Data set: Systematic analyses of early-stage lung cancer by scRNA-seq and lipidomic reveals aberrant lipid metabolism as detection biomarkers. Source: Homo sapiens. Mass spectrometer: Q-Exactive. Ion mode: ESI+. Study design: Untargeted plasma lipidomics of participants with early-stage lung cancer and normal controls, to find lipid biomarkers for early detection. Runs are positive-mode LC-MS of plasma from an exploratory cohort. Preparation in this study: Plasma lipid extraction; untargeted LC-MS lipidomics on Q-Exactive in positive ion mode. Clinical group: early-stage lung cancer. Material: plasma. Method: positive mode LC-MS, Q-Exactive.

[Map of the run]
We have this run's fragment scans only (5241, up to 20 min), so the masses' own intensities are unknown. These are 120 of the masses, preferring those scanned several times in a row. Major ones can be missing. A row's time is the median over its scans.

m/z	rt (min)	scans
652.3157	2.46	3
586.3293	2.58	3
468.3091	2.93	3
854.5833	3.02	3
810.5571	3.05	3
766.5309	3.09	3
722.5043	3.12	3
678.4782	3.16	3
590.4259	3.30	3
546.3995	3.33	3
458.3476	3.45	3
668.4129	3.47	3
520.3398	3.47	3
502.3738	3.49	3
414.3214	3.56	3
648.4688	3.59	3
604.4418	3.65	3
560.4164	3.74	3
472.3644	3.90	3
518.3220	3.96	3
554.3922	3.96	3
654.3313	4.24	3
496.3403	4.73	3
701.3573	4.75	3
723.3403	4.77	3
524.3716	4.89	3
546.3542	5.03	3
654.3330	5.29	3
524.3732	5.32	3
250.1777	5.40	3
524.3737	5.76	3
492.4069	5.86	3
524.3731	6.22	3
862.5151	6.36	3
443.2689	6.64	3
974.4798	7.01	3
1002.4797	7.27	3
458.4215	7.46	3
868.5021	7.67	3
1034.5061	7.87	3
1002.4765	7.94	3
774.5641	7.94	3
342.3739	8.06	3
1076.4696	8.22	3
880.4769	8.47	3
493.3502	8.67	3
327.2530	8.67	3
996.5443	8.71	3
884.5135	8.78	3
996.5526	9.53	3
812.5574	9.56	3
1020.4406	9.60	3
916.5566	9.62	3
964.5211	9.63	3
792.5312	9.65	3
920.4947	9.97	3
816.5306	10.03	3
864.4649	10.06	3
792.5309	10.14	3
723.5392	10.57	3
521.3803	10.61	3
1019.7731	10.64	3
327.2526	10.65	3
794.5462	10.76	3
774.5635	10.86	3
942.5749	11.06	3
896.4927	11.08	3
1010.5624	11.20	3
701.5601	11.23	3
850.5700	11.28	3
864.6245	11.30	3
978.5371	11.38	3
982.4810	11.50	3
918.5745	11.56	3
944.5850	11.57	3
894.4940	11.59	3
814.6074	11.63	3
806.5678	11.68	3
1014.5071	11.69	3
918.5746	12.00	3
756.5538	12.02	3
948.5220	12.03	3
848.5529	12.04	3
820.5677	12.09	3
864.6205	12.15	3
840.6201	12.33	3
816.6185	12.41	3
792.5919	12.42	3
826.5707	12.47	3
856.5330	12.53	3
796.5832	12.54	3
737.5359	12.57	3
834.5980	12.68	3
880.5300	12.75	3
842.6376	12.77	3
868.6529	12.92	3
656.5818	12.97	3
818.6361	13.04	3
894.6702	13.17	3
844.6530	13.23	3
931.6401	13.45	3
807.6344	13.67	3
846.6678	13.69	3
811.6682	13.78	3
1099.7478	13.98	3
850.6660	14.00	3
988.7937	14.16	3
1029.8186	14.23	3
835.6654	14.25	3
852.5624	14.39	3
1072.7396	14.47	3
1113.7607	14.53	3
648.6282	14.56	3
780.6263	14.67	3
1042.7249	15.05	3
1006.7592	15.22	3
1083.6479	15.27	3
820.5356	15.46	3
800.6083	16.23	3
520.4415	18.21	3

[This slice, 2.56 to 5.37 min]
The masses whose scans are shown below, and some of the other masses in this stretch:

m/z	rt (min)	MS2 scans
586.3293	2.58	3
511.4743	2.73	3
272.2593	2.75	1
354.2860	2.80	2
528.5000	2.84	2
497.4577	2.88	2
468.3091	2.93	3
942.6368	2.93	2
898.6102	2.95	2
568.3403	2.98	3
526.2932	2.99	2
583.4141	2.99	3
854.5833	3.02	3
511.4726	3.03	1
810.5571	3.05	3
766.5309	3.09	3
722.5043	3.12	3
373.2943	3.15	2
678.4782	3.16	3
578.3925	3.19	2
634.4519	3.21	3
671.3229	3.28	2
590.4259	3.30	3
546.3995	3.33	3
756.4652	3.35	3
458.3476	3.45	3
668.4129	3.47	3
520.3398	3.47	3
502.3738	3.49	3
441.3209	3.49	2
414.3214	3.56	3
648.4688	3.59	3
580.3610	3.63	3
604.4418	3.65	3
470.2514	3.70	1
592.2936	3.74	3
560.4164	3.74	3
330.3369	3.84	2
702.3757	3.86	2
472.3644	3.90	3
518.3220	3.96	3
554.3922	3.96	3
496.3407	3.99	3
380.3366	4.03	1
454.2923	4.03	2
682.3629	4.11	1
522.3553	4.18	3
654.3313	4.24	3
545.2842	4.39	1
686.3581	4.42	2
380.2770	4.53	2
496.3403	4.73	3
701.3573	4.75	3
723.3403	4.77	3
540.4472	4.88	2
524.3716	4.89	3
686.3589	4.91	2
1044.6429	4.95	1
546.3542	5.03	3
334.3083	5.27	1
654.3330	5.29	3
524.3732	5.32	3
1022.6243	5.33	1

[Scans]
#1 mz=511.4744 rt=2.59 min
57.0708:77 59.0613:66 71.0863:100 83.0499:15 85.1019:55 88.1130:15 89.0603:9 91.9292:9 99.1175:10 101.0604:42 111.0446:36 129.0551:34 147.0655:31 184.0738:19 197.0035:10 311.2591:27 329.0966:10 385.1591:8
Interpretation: Ion formula C32H63O4+; adduct and structure open. Likely class: Fatty Acyls.
Annotated peaks: 57.0708 C4H9+ | 71.0863 C5H11+ | 83.0499 C5H7O+ | 85.1019 C6H13+ | 99.1175 C7H15+ | 101.0604 C5H9O2+ | 111.0446 C6H7O2+ | 129.0551 C6H9O3+ | 147.0655 C6H11O4+ | 311.2591 C19H35O3+

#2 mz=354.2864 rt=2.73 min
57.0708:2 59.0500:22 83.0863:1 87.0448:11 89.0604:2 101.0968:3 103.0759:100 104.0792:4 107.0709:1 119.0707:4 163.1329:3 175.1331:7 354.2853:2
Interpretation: Likely formula C17H36O6 ([M+NH4]+, ion C17H40NO6+). Likely class: Organooxygen compounds.
Chance of each structure for C17H36O6 [M+NH4]+: CCCCOCCOCCOCOCCOCCOCCCC (0.42) | other (0.58)
Annotated peaks: 59.0500 C3H7O+ | 87.0448 C4H7O2+ | 103.0759 C5H11O2+ | 175.1331 C9H19O3+ | 354.2853 C17H40NO6+ (precursor)

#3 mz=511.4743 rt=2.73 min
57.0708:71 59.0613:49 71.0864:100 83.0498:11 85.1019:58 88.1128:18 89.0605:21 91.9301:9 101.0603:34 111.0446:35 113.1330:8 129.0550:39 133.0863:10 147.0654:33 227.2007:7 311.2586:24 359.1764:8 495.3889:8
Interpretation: Ion formula C32H63O4+; adduct and structure open. Likely class: Fatty Acyls.
Annotated peaks: 57.0708 C4H9+ | 71.0864 C5H11+ | 83.0498 C5H7O+ | 85.1019 C6H13+ | 101.0603 C5H9O2+ | 111.0446 C6H7O2+ | 113.1330 C8H17+ | 129.0550 C6H9O3+ | 147.0654 C6H11O4+ | 227.2007 C14H27O2+ | 311.2586 C19H35O3+

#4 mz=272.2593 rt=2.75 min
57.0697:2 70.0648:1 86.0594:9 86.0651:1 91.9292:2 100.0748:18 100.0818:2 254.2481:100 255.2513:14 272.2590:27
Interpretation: Likely formula C16H33NO2 ([M+H]+, ion C16H34NO2+).
Chance of each structure for C16H33NO2 [M+H]+: CCCCCCCCCCCCN1CCOC(O)C1 (in silico) (0.11) | other (0.89)
Annotated peaks: 86.0594 C4H8NO+ | 254.2481 C16H32NO+ | 272.2590 C16H34NO2+ (precursor)

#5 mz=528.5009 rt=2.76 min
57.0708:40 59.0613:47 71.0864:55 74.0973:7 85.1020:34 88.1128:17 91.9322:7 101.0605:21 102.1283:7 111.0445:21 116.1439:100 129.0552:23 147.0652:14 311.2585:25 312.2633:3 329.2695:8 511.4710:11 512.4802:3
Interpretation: Ion formula C32H66NO4+; adduct and structure open. Likely class: Fatty Acyls.
Annotated peaks: 57.0708 C4H9+ | 71.0864 C5H11+ | 85.1020 C6H13+ | 101.0605 C5H9O2+ | 111.0445 C6H7O2+ | 129.0552 C6H9O3+ | 147.0652 C6H11O4+ | 329.2695 C19H37O4+

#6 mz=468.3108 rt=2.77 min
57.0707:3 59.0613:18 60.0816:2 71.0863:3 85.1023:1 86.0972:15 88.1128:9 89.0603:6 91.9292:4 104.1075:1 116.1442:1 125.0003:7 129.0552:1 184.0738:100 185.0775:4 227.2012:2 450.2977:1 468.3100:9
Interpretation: Level 3: C22H46NO7P | [M+H]+ | LPC 14:0 or isomer. Belongs to lysophosphatidylcholine.
Annotated peaks: 60.0816 C3H10N+ | 71.0863 C5H11+ | 86.0972 C5H12N+ | 104.1075 C5H14NO+ | 125.0003 C2H6O4P+ | 184.0738 C5H15NO4P+ | 450.2977 C22H45NO6P+ | 468.3100 C22H47NO7P+ (precursor)

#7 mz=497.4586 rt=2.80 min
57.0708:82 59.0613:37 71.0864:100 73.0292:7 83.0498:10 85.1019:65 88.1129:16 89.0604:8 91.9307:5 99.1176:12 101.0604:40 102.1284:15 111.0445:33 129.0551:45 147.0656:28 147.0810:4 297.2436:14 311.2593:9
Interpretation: Ion formula C31H61O4+; adduct and structure open. Likely class: Fatty Acyls.
Annotated peaks: 57.0708 C4H9+ | 71.0864 C5H11+ | 73.0292 C3H5O2+ | 83.0498 C5H7O+ | 85.1019 C6H13+ | 99.1176 C7H15+ | 101.0604 C5H9O2+ | 111.0445 C6H7O2+ | 129.0551 C6H9O3+ | 147.0656 C6H11O4+ | 147.0810 C10H11O+ | 297.2436 C18H33O3+ | 311.2593 C19H35O3+

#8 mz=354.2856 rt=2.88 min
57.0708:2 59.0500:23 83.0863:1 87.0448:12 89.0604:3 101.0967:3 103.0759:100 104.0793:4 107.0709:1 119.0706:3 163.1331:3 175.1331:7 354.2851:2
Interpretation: Likely formula C17H36O6 ([M+NH4]+, ion C17H40NO6+). Likely class: Organooxygen compounds.
Chance of each structure for C17H36O6 [M+NH4]+: CCCCOCCOCCOCOCCOCCOCCCC (0.42) | other (0.58)
Annotated peaks: 59.0500 C3H7O+ | 87.0448 C4H7O2+ | 103.0759 C5H11O2+ | 175.1331 C9H19O3+ | 354.2851 C17H40NO6+ (precursor)

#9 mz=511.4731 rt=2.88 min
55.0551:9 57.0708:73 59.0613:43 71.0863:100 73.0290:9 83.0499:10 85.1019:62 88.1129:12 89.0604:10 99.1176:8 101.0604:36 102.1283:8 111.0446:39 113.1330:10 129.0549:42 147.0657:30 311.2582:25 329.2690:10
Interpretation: Ion formula C32H63O4+; adduct and structure open. Likely class: Fatty Acyls.
Annotated peaks: 55.0551 C4H7+ | 57.0708 C4H9+ | 71.0863 C5H11+ | 73.0290 C3H5O2+ | 83.0499 C5H7O+ | 85.1019 C6H13+ | 99.1176 C7H15+ | 101.0604 C5H9O2+ | 111.0446 C6H7O2+ | 113.1330 C8H17+ | 129.0549 C6H9O3+ | 147.0657 C6H11O4+ | 311.2582 C19H35O3+ | 329.2690 C19H37O4+

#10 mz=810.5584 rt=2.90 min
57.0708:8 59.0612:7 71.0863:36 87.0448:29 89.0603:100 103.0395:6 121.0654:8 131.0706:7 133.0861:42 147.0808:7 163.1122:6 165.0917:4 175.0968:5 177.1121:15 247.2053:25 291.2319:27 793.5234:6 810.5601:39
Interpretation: Likely formula C41H76O14 ([M+NH4]+, ion C41H80NO14+). Likely class: Phenol ethers.
Chance of each structure for C41H76O14 [M+NH4]+: CCCCCCCCCc1ccc(OCCOCCOCCOCCOCCOCCOCCOCCOCCOCCOCCOCCOCCO)cc1 (0.46) | CCCCCCC(C)(C)c1ccc(OCCOCCOCCOCCOCCOCCOCCOCCOCCOCCOCCOCCOCCO)cc1 (0.07) | CCC(C)CCC(CC)c1ccc(OCCOCCOCCOCCOCCOCCOCCOCCOCCOCCOCCOCCOCCO)cc1 (0.05) | CCCCCC(C)(CC)c1ccc(OCCOCCOCCOCCOCCOCCOCCOCCOCCOCCOCCOCCOCCO)cc1 (0.04) | other (0.38)
Annotated peaks: 57.0708 C4H9+ | 71.0863 C5H11+ | 87.0448 C4H7O2+ | 89.0603 C4H9O2+ | 103.0395 C4H7O3+ | 121.0654 C8H9O+ | 131.0706 C6H11O3+ | 133.0861 C6H13O3+ | 147.0808 C10H11O+ | 163.1122 C11H15O+ | 165.0917 C10H13O2+ | 175.0968 C8H15O4+ | 177.1121 C8H17O4+ | 247.2053 C17H27O+ | 291.2319 C19H31O2+ | 810.5601 C41H80NO14+ (precursor)

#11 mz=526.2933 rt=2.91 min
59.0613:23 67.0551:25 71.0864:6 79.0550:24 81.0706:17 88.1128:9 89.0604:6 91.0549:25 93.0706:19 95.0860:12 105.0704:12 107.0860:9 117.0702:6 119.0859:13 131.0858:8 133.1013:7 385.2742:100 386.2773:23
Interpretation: lysophosphatidylethanolamine; LPE 22:6; C27H44NO7P; [M+H]+.
Annotated peaks: 67.0551 C5H7+ | 71.0864 C5H11+ | 79.0550 C6H7+ | 81.0706 C6H9+ | 88.1128 C5H14N+ | 91.0549 C7H7+ | 93.0706 C7H9+ | 95.0860 C7H11+ | 105.0704 C8H9+ | 107.0860 C8H11+ | 117.0702 C9H9+ | 119.0859 C9H11+ | 131.0858 C10H11+ | 133.1013 C10H13+

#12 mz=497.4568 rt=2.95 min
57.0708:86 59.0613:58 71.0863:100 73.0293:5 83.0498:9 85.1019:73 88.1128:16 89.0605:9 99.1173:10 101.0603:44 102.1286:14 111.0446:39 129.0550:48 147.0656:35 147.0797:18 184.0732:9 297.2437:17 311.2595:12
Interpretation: Ion formula C31H61O4+; adduct and structure open. Likely class: Fatty Acyls.
Annotated peaks: 57.0708 C4H9+ | 71.0863 C5H11+ | 73.0293 C3H5O2+ | 83.0498 C5H7O+ | 85.1019 C6H13+ | 99.1173 C7H15+ | 101.0603 C5H9O2+ | 111.0446 C6H7O2+ | 129.0550 C6H9O3+ | 147.0656 C6H11O4+ | 297.2437 C18H33O3+ | 311.2595 C19H35O3+

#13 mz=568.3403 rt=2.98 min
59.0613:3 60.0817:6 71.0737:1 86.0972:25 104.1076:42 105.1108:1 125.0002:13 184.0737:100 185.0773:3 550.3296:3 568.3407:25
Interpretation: Level 3: LPC 22:6 | C30H50NO7P | [M+H]+.
Annotated peaks: 60.0817 C3H10N+ | 86.0972 C5H12N+ | 104.1076 C5H14NO+ | 125.0002 C2H6O4P+ | 184.0737 C5H15NO4P+ | 568.3407 C30H51NO7P+ (precursor)

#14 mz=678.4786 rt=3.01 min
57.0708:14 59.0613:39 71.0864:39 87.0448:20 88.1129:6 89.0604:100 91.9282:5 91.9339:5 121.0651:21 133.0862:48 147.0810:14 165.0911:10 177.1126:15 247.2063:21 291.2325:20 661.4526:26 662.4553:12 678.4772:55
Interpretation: Ion formula C35H68NO11+; adduct and structure open. Likely class: Phenol ethers.
Annotated peaks: 57.0708 C4H9+ | 71.0864 C5H11+ | 87.0448 C4H7O2+ | 89.0604 C4H9O2+ | 121.0651 C8H9O+ | 133.0862 C6H13O3+ | 147.0810 C10H11O+ | 165.0911 C10H13O2+ | 177.1126 C8H17O4+ | 247.2063 C17H27O+ | 291.2325 C19H31O2+ | 661.4526 C35H65O11+ | 678.4772 C35H68NO11+ (precursor)

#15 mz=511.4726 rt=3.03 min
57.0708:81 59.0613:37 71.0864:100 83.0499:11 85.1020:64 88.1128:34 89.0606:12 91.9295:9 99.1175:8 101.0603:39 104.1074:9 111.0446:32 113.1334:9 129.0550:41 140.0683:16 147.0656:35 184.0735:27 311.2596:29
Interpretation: Ion formula C32H63O4+; adduct and structure open. Likely class: Fatty Acyls.
Annotated peaks: 57.0708 C4H9+ | 71.0864 C5H11+ | 83.0499 C5H7O+ | 85.1020 C6H13+ | 99.1175 C7H15+ | 101.0603 C5H9O2+ | 111.0446 C6H7O2+ | 113.1334 C8H17+ | 129.0550 C6H9O3+ | 147.0656 C6H11O4+ | 311.2596 C19H35O3+

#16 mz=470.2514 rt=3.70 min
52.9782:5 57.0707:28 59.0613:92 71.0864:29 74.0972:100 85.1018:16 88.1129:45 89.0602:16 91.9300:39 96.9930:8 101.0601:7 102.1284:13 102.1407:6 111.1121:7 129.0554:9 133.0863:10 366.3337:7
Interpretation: Small ions: 102.1284 C6H16N+, 89.0602 C4H9O2+, 88.1129 C5H14N+, 85.1018 C6H13+, 74.0972 C4H12N+, 71.0864 C5H11+, 59.0613 C2H7N2+, 57.0707 C4H9+. Often a marker: 89.0602 (polyethylene glycol unit); isomers are possible. No formula scored well. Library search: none.

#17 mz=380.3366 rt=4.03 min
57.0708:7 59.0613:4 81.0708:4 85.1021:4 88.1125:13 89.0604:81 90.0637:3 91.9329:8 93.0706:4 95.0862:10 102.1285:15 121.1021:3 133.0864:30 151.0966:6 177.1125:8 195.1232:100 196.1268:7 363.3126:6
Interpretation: Ion formula C20H46NO5+; adduct and structure open. Likely class: Organooxygen compounds.
Annotated peaks: 57.0708 C4H9+ | 95.0862 C7H11+ | 151.0966 C6H15O4+ | 195.1232 C8H19O5+ | 363.3126 C20H43O5+

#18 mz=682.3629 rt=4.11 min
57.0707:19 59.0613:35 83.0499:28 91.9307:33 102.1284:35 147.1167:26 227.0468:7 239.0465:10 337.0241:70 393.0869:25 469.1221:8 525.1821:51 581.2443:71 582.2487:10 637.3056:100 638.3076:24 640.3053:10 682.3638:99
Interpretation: Ion C37H45FN9O3+; neutral C37H44FN9O3, RDBE 20; structure open.
Annotated peaks: 57.0707 C4H9+ | 59.0613 C2H7N2+ | 83.0499 C5H7O+ | 102.1284 C6H16N+ | 147.1167 C11H15+ | 227.0468 C12H7N2O3+ | 469.1221 C23H14FN8O3+ | 525.1821 C27H22FN8O3+ | 581.2443 C31H30FN8O3+ | 637.3056 C35H38FN8O3+ | 682.3638 C37H45FN9O3+ (precursor)

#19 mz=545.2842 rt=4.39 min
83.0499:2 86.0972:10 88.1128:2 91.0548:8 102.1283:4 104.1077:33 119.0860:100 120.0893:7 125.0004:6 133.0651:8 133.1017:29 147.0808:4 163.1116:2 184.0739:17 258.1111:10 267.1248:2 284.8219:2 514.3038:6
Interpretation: Small ions: 133.1017 C10H13+, 119.0860 C9H11+, 104.1077 C5H14NO+, 91.0548 C7H7+, 86.0972 C5H12N+. Often a marker: 104.1077 (choline); isomers are possible. No formula scored well. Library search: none.

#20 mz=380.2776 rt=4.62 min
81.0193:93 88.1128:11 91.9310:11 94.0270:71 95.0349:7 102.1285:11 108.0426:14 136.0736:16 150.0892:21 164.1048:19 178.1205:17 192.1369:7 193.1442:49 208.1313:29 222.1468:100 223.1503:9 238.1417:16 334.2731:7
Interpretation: Small ions: 102.1285 C6H16N+, 95.0349 C3H3N4+, 88.1128 C5H14N+. No formula scored well. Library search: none.

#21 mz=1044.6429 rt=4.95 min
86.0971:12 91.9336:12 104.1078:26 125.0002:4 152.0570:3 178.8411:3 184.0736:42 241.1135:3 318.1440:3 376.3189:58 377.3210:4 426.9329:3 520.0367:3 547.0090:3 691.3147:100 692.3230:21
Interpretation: Small ions: 104.1078 C5H14NO+, 86.0971 C5H12N+. Often a marker: 104.1078 (choline); isomers are possible. No formula scored well. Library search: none.

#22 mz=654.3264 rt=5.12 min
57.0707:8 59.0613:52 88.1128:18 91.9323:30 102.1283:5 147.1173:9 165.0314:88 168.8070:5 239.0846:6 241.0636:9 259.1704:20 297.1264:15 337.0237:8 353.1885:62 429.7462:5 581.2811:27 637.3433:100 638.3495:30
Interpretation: Small ions: 147.1173 C11H15+, 88.1128 C5H14N+, 59.0613 C2H7N2+, 57.0707 C4H9+. No formula scored well. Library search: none.

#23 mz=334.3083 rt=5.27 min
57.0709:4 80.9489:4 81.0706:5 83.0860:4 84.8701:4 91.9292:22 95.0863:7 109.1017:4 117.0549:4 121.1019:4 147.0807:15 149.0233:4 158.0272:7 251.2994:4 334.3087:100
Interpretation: Small ions: 121.1019 C9H13+, 117.0549 C5H9O3+, 109.1017 C8H13+, 95.0863 C7H11+, 83.0860 C6H11+, 81.0706 C6H9+, 57.0709 C4H9+. No formula scored well. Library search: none.

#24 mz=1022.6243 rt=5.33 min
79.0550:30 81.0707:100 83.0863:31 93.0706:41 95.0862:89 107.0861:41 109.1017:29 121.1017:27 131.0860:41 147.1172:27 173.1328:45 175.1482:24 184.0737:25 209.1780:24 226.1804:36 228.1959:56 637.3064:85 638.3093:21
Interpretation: Small ions: 147.1172 C11H15+, 131.0860 C10H11+, 121.1017 C9H13+, 109.1017 C8H13+, 107.0861 C8H11+, 95.0862 C7H11+, 93.0706 C7H9+, 83.0863 C6H11+, 81.0707 C6H9+, 79.0550 C6H7+. No formula scored well. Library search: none.

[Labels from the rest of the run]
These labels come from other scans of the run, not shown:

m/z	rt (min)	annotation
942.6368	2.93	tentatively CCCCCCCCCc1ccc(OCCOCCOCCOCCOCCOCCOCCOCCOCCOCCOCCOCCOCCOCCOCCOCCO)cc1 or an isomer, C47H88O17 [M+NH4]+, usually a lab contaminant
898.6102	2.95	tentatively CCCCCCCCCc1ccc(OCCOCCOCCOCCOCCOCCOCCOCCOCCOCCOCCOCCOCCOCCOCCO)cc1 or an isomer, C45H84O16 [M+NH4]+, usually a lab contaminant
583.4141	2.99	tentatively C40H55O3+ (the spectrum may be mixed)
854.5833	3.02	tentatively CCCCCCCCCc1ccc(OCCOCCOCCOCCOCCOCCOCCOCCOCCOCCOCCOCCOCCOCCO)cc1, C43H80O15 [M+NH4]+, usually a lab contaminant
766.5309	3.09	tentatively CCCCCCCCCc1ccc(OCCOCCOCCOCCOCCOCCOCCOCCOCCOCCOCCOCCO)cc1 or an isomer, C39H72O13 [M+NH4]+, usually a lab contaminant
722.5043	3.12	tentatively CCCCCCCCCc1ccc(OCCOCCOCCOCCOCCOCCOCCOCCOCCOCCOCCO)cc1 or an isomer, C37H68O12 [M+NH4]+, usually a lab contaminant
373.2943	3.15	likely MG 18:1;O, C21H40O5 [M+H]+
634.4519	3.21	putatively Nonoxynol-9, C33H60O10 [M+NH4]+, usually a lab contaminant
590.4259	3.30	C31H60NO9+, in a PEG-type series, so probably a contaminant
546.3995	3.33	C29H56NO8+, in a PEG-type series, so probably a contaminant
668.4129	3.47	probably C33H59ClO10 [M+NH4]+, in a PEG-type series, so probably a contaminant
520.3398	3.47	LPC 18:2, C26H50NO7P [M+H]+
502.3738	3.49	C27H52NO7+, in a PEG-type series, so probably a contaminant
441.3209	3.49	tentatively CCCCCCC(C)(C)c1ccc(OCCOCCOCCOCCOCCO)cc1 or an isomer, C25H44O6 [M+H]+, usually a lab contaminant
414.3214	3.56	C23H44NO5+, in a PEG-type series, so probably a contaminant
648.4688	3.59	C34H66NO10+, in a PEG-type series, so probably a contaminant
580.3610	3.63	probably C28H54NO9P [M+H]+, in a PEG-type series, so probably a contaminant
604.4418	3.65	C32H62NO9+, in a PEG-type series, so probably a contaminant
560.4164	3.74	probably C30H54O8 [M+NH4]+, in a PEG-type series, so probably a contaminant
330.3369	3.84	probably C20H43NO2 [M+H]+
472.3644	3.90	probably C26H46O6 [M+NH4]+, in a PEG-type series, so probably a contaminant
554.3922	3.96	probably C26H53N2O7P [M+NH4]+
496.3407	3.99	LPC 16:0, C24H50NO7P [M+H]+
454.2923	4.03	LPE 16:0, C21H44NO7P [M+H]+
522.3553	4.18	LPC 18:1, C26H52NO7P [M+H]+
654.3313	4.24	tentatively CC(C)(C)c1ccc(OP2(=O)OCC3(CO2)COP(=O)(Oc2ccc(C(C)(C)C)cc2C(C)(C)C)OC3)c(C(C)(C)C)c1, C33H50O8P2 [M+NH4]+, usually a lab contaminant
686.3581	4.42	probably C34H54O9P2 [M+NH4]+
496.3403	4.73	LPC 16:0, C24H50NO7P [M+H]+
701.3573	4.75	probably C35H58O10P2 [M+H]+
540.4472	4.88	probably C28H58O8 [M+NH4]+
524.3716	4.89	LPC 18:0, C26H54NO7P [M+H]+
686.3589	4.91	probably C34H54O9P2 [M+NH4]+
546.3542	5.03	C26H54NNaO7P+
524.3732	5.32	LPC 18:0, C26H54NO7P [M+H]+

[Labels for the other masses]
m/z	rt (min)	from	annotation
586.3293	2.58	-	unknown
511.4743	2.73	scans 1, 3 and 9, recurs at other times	C32H63O4+ (perhaps background, or a peak's tail)
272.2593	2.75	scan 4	probably C16H33NO2 [M+H]+
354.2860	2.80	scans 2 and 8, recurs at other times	probably C17H36O6 [M+NH4]+ (perhaps background, or a peak's tail)
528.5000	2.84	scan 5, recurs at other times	C32H66NO4+ (perhaps background, or a peak's tail)
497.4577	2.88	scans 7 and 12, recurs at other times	C31H61O4+ (perhaps background, or a peak's tail)
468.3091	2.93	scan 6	tentatively LPC 14:0 or an isomer, C22H46NO7P [M+H]+
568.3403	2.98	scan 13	LPC 22:6, C30H50NO7P [M+H]+
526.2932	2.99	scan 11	LPE 22:6, C27H44NO7P [M+H]+
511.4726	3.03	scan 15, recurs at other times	C32H63O4+ (perhaps background, or a peak's tail)
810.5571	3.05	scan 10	probably C41H76O14 [M+NH4]+, in a PEG-type series, so probably a contaminant
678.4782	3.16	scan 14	C35H68NO11+, in a PEG-type series, so probably a contaminant
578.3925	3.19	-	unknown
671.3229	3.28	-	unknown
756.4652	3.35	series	probably an ethoxylated polymer, one of a series 44.026 Da apart in neutral mass
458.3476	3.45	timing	probably [M+NH4]+ of the molecule that gives 441.3209 (tentatively CCCCCCC(C)(C)c1ccc(OCCOCCOCCOCCOCCO)cc1 or an isomer), usually a lab contaminant
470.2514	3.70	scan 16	unknown
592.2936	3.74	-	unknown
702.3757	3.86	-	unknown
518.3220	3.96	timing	probably [M+Na]+ of the molecule that gives 496.3407 (LPC 16:0)
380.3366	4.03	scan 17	C20H46NO5+
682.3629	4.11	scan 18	C37H45FN9O3+
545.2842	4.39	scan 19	unknown
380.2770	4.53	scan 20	unknown
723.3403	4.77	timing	probably [M+Na]+ of the molecule that gives 701.3573 (C35H58O10P2)
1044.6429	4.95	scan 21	unknown
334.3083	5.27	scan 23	unknown
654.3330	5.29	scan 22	unknown
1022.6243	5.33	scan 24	unknown

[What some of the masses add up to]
- At 3.49 min, 2 masses probably come from one molecule, tentatively CCCCCCC(C)(C)c1ccc(OCCOCCOCCOCCOCCO)cc1 or an isomer (C25H44O6), usually a lab contaminant: 441.3209 [M+H]+ and 458.3476 [M+NH4]+.
- At 3.99 min, 2 masses probably come from one molecule, LPC 16:0 (C24H50NO7P): 496.3407 [M+H]+ and 518.3220 [M+Na]+.
- At 4.75 min, 2 masses probably come from one molecule, C35H58O10P2: 701.3573 [M+H]+ and 723.3403 [M+Na]+.